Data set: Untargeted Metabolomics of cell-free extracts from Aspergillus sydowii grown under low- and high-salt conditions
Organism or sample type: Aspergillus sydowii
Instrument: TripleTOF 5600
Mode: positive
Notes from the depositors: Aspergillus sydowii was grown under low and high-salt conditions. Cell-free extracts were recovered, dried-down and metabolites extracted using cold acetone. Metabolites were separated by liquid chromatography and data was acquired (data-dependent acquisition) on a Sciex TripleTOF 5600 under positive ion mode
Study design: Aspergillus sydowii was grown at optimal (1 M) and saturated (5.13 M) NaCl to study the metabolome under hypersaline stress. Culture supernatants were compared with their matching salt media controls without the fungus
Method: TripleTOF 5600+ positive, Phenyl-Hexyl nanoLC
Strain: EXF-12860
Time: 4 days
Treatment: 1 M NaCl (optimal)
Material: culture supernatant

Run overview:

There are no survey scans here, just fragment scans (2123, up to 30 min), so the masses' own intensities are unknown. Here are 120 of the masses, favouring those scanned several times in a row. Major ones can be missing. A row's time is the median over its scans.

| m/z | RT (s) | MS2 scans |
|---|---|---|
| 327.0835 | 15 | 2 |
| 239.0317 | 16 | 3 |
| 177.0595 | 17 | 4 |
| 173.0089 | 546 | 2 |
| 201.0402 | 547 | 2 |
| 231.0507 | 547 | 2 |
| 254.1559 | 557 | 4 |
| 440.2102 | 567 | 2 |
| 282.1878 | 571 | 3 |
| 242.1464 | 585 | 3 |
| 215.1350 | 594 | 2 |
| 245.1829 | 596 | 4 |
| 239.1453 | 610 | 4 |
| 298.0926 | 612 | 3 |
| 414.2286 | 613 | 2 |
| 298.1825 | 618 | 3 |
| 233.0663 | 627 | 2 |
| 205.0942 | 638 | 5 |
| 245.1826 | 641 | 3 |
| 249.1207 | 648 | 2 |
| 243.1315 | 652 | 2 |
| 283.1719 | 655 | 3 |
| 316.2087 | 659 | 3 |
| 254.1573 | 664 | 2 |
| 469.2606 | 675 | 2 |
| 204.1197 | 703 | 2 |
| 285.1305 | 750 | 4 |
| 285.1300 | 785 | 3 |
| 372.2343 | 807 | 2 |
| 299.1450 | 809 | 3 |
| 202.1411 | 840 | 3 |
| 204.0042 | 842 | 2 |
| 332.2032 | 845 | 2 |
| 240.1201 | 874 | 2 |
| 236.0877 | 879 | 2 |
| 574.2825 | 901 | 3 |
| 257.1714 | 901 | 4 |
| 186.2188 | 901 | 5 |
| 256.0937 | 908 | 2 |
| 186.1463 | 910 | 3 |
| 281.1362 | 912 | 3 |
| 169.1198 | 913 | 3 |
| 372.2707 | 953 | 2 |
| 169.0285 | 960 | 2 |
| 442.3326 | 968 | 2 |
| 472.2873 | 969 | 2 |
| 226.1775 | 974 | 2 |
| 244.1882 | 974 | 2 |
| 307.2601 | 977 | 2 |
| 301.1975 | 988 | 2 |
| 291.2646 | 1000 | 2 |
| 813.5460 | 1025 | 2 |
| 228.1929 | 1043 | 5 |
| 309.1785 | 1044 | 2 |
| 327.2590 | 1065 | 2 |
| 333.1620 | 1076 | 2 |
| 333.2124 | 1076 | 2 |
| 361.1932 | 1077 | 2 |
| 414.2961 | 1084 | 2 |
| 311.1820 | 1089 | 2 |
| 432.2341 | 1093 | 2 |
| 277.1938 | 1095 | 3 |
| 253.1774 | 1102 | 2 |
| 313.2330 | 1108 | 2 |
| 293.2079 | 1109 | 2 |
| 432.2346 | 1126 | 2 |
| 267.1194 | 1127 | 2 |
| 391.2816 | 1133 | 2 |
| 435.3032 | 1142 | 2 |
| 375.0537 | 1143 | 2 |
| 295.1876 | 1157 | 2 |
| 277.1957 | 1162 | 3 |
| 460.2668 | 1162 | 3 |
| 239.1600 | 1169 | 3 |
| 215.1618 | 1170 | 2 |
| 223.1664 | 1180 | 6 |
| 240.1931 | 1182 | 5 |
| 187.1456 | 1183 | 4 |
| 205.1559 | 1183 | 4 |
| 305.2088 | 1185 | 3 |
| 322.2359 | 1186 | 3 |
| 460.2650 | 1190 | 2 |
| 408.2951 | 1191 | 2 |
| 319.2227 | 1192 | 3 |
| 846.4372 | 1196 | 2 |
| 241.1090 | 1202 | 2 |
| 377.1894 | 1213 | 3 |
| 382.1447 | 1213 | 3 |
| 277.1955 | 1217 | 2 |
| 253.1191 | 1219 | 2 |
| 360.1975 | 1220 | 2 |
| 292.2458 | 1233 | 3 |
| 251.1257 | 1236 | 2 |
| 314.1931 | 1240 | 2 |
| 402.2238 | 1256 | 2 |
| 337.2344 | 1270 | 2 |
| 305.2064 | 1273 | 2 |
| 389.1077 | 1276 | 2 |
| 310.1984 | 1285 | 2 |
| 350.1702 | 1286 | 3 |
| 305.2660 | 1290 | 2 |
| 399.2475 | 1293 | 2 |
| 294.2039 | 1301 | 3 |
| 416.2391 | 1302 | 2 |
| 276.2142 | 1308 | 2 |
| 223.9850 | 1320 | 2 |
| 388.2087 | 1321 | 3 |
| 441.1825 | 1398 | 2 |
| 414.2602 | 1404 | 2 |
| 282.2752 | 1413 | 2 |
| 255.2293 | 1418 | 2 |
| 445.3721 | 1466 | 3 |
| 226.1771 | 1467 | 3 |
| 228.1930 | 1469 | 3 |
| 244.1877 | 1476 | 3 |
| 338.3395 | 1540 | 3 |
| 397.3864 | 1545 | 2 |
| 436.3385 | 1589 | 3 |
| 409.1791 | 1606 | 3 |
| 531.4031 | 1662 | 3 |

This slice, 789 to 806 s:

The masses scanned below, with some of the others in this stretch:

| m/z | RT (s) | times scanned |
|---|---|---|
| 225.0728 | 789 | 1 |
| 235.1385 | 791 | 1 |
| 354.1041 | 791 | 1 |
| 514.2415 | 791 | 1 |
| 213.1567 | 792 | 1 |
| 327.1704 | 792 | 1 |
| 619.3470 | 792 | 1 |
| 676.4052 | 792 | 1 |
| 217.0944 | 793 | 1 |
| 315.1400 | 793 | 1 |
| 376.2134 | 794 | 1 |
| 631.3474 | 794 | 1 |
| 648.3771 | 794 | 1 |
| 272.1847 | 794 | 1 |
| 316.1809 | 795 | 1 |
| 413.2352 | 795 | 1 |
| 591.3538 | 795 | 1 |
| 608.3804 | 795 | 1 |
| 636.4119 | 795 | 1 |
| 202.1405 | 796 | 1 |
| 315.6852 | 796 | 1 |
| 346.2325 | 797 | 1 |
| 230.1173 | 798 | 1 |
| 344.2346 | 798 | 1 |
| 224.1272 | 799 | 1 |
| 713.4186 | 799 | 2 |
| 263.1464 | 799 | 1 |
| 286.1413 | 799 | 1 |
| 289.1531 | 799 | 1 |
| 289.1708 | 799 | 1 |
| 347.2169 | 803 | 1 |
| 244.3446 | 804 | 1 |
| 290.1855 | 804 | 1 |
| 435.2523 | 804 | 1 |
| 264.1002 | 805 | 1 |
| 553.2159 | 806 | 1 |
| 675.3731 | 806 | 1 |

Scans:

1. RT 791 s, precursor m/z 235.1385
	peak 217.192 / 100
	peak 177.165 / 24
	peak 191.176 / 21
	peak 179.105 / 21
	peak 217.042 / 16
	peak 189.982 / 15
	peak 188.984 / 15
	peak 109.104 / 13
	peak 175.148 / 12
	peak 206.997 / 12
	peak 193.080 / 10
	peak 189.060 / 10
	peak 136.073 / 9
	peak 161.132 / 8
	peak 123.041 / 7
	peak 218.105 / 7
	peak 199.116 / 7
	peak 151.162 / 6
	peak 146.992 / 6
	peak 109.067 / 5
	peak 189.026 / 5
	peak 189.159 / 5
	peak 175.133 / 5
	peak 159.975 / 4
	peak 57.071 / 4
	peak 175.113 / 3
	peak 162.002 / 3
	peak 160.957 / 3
Tentative composition C11H20N2NaO2+. Another ion of the same compound would help confirm this.

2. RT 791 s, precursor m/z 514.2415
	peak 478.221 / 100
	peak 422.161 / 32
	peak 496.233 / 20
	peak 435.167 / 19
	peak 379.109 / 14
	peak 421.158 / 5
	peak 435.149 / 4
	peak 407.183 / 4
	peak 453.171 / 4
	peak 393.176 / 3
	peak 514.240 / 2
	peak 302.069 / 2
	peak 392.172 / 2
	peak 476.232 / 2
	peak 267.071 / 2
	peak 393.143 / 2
Formula C25H29F2N7O3 ([M+H]+), rings plus double bonds: 14. No structure assigned.
Peak formulas, by exact mass: 421.158 = C22H19F2N6O+ | 422.161 = C22H21FN5O3+ | 435.167 = C24H21F2N4O2+ | 478.221 = C25H26F2N7O+ | 496.233 = C25H28F2N7O2+ | 514.240 = C25H30F2N7O3+ precursor

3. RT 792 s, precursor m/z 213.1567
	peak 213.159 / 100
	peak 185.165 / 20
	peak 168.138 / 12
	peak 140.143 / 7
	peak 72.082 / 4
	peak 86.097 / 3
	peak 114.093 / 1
Likely formula C11H20N2O2 ([M+H]+, ion C11H21N2O2+). (p = 0.78).
Peak formulas, by exact mass: 72.082 = C4H10N+ | 86.097 = C5H12N+ | 140.143 = C9H18N+ | 168.138 = C10H18NO+ | 185.165 = C10H21N2O+ | 213.159 = C11H21N2O2+ precursor

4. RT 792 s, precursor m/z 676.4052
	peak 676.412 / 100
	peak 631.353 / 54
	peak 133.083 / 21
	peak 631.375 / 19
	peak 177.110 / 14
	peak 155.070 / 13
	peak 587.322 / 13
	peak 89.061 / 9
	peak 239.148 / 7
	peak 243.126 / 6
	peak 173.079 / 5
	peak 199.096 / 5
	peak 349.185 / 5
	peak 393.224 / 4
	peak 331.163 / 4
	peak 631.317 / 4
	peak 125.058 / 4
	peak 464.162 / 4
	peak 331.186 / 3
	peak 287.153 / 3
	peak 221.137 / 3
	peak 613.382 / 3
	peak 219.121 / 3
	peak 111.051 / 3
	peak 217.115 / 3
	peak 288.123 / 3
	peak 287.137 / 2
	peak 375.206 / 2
Mass differences fit C2H7N to 631.353. Small ions: 89.061 C4H9O2+. Commonly read as 89.061 (polyethylene glycol unit), though other structures fit. No formula scored well. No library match.

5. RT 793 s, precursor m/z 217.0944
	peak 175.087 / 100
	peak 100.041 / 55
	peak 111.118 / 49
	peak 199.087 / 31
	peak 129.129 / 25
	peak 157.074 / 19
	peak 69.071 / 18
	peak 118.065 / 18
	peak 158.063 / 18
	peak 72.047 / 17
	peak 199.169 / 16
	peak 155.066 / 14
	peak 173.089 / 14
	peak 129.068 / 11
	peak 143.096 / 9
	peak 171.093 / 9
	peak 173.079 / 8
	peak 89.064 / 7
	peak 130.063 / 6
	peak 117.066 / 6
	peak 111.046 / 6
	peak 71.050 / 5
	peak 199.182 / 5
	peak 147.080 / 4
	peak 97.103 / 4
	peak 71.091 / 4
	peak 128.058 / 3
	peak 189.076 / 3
Mass differences fit C2H4O2 to 157.074. Small ions: 69.071 C5H9+. No formula scored well. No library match.

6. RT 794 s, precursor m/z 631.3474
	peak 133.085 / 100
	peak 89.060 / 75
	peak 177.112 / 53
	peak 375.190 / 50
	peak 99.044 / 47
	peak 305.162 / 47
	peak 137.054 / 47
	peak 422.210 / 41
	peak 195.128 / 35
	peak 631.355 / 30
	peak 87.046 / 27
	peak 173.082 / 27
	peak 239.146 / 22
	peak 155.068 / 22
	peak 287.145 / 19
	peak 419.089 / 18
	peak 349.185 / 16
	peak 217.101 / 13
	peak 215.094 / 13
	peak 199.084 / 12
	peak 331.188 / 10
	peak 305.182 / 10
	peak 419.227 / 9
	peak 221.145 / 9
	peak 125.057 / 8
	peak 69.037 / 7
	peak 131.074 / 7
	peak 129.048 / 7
Tentative composition C28H55O15+. A better scan would help confirm this. (p = 0.72).
Peak formulas, by exact mass: 87.046 = C4H7O2+ | 89.060 = C4H9O2+ | 99.044 = C5H7O2+ | 133.085 = C6H13O3+ | 173.082 = C8H13O4+ | 177.112 = C8H17O4+ | 199.084 = C6H15O7+ | 215.094 = C10H15O5+ | 217.101 = C17H13+ | 239.146 = C10H23O6+ | 287.145 = C21H19O+ | 305.162 = C14H25O7+ | 331.188 = C20H27O4+ | 349.185 = C16H29O8+ | 375.190 = C14H31O11+ | 631.355 = C28H55O15+ precursor

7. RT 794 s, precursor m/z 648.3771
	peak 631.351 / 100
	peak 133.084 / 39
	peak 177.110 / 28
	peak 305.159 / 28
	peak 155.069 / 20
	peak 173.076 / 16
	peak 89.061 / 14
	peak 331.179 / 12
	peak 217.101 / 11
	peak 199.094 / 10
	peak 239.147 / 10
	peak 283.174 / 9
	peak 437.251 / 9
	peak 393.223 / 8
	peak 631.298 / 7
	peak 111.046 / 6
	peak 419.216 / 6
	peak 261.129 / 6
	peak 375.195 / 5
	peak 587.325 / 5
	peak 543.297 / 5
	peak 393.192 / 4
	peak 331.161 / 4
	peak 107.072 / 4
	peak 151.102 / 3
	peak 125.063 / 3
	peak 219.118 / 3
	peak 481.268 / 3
Likely formula C28H54O15 ([M+NH4]+, ion C28H58NO15+). (p = 0.89).
Peak formulas, by exact mass: 89.061 = C4H9O2+ | 111.046 = C6H7O2+ | 133.084 = C6H13O3+ | 155.069 = C8H11O3+ | 199.094 = C10H15O4+ | 217.101 = C17H13+ | 239.147 = C10H23O6+ | 261.129 = C19H17O+ | 283.174 = C12H27O7+ | 305.159 = C14H25O7+ | 419.216 = C16H35O12+ | 543.297 = C24H47O13+ | 587.325 = C26H51O14+ | 631.351 = C28H55O15+
Chance of each structure for C28H54O15 [M+NH4]+: OCCOCCOCCOCCOCCOCCOC1COC2C(OCCOCCOCCOCCOCCO)COC12 (in silico) (8%) | O=C(O)CCCCC(=O)OCCOCCOCCOCCOCCOCCOCCOCCOCCOCCOCCO (5%) | other (87%)

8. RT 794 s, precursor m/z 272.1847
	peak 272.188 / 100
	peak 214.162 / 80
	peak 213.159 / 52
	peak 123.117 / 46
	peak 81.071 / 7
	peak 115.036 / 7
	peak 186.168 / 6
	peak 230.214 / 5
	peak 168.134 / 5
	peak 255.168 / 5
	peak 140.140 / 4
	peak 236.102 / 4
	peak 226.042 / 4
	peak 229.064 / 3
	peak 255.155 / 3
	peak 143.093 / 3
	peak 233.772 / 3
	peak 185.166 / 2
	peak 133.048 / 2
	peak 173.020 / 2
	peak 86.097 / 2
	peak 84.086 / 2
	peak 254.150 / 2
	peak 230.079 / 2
Ion formula C14H26NO4+; adduct and structure open. A better scan would help confirm this.

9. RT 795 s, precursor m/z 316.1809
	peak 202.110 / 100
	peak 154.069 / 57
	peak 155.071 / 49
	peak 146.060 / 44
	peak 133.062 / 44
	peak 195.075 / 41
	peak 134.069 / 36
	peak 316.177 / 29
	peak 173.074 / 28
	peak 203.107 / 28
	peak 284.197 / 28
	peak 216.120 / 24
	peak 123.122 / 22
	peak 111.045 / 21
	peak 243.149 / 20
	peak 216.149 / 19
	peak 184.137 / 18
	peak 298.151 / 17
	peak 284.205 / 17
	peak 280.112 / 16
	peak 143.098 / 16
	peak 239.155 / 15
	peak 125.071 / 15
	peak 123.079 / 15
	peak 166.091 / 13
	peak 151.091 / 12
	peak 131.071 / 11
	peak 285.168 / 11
Mass differences fit C5H8O4 to 184.137. No formula scored well. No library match.

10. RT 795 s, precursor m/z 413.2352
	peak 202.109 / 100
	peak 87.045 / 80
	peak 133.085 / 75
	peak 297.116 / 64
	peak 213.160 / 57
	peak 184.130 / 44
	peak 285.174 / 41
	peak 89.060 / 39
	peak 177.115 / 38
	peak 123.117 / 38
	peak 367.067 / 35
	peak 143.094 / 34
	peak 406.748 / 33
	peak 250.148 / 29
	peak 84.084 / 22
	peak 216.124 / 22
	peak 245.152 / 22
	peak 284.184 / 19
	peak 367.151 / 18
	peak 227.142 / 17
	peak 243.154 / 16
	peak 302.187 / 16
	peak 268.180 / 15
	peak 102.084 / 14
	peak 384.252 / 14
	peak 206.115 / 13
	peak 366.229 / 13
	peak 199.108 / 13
Small ions: 89.060 C4H9O2+, 87.045 C4H7O2+. Commonly read as 89.060 (polyethylene glycol unit), though other structures fit. No formula scored well. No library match.

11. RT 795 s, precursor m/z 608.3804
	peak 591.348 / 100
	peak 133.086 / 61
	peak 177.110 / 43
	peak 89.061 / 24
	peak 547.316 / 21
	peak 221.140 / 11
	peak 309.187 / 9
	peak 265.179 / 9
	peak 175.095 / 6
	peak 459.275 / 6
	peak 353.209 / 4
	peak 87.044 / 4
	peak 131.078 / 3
Ion formula C26H58NO14+; adduct and structure open. A better scan would help confirm this. (p = 0.94).
Peak formulas, by exact mass: 89.061 = C4H9O2+ | 133.086 = C6H13O3+ | 175.095 = C8H15O4+ | 177.110 = C8H17O4+ | 221.140 = C10H21O5+ | 265.179 = C16H25O3+ | 309.187 = C21H25O2+ | 459.275 = C20H43O11+

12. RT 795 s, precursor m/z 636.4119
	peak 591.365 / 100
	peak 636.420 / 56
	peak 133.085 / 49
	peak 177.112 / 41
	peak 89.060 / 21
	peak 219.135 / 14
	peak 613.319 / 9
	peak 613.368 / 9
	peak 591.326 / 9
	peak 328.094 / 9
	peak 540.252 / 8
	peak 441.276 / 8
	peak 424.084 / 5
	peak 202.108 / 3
Tentative composition C28H62NO14+. A better scan would help confirm this. (p = 0.71).
Peak formulas, by exact mass: 89.060 = C4H9O2+ | 133.085 = C6H13O3+ | 177.112 = C8H17O4+ | 591.365 = C26H55O14+ | 636.420 = C28H62NO14+ precursor

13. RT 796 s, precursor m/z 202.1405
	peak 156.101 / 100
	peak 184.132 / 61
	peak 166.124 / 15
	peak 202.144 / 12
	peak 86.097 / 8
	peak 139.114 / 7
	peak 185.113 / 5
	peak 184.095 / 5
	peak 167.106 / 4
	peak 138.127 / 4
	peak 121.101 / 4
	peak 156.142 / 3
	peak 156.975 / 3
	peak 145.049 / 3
Mass differences fit H2O to 184.132. Small ions: 86.097 C5H12N+. No formula scored well. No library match.

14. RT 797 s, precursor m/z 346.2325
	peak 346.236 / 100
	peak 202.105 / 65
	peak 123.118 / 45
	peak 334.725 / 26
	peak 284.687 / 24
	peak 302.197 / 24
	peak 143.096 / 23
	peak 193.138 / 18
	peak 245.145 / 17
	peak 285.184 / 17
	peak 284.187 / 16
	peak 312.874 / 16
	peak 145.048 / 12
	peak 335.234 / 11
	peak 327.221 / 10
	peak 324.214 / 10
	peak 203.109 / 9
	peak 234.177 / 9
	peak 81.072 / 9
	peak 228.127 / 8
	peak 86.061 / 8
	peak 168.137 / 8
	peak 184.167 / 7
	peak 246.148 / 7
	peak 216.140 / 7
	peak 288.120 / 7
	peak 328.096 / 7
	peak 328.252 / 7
Small ions: 123.118 C9H15+, 86.061 C4H8NO+, 81.072 C6H9+. No formula scored well. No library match.

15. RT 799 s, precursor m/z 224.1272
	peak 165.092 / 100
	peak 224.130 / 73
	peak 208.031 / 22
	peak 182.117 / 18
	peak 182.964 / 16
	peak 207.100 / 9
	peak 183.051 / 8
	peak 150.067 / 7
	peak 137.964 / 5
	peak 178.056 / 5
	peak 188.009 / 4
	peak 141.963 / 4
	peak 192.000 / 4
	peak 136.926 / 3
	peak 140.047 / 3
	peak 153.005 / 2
Ion formula C12H18NO3+; adduct and structure open. (p = 0.94).
Peak formulas, by exact mass: 165.092 = C10H13O2+ | 182.117 = C10H16NO2+ | 207.100 = C12H15O3+ | 224.130 = C12H18NO3+ precursor

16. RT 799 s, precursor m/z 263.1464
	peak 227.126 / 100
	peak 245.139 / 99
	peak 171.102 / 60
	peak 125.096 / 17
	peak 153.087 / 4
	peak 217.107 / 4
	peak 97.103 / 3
Likely formula C12H22O6 ([M+H]+, ion C12H23O6+). (p = 0.95). Class: Hydroxy acids and derivatives.
Peak formulas, by exact mass: 125.096 = C8H13O+ | 171.102 = C9H15O3+ | 227.126 = C12H19O4+ | 245.139 = C12H21O5+

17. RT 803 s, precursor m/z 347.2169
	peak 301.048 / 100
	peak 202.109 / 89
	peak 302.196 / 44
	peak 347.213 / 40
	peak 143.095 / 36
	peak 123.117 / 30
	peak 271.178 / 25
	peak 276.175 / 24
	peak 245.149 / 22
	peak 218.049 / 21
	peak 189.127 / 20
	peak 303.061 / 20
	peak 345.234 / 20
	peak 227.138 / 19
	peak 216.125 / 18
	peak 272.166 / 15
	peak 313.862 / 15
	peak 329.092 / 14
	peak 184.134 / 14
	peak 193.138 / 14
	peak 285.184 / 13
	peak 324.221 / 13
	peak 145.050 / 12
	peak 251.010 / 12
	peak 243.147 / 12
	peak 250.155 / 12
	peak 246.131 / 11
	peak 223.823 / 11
Mass differences fit CH3NO to 302.196. No formula scored well. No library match.

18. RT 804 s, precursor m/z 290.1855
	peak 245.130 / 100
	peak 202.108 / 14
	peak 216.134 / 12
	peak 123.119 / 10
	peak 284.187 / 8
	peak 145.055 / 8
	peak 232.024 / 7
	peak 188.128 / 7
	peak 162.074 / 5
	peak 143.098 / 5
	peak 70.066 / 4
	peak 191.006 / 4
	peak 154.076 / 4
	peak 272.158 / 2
Mass differences fit C2H7N to 245.130. Small ions: 123.119 C9H15+. Formula candidates: C16H24N3O2+ 0.15. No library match.

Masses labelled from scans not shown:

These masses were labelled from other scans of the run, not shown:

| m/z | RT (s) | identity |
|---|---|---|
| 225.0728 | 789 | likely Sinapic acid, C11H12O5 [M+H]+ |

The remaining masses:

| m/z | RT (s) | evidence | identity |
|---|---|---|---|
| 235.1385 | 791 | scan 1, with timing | probably [M+Na]+ of the molecule that gives 213.1567 (C11H20N2O2) |
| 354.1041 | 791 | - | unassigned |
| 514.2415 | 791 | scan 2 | probably C25H29F2N7O3 [M+H]+ |
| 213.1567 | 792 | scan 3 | probably C11H20N2O2 [M+H]+ |
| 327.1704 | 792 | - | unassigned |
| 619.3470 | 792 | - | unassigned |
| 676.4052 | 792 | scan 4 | unassigned |
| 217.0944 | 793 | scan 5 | unassigned |
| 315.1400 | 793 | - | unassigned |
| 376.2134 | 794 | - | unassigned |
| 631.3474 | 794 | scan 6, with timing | probably [M+H]+ of the molecule that gives 648.3771 (C28H54O15) |
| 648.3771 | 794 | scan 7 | probably C28H54O15 [M+NH4]+ |
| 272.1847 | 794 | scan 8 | probably C14H26NO4+ |
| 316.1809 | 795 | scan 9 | unassigned |
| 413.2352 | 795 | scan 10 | unassigned |
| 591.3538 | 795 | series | likely a PEG-type polymer or detergent, one of a series with steps of C2H4O |
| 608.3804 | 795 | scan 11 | probably C26H58NO14+ |
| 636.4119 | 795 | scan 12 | tentatively C28H62NO14+ |
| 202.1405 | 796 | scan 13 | unassigned |
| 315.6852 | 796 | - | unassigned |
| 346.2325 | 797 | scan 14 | unassigned |
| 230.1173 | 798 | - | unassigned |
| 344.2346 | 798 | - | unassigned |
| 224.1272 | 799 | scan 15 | C12H18NO3+ |
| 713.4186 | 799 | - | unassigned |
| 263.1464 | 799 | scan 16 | probably C12H22O6 [M+H]+ |
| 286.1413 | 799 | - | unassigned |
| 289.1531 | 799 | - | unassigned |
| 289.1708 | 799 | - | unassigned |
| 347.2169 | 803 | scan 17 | unassigned |
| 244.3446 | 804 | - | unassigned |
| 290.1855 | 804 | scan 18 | unassigned |
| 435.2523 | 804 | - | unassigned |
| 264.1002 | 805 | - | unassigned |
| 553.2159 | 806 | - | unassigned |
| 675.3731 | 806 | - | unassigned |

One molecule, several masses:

- At 792 s, 2 masses probably come from one molecule, C11H20N2O2: 213.1567 [M+H]+ and 235.1385 [M+Na]+.
- At 794 s, 2 masses probably come from one molecule, C28H54O15: 648.3771 [M+NH4]+ and 631.3474 [M+H]+.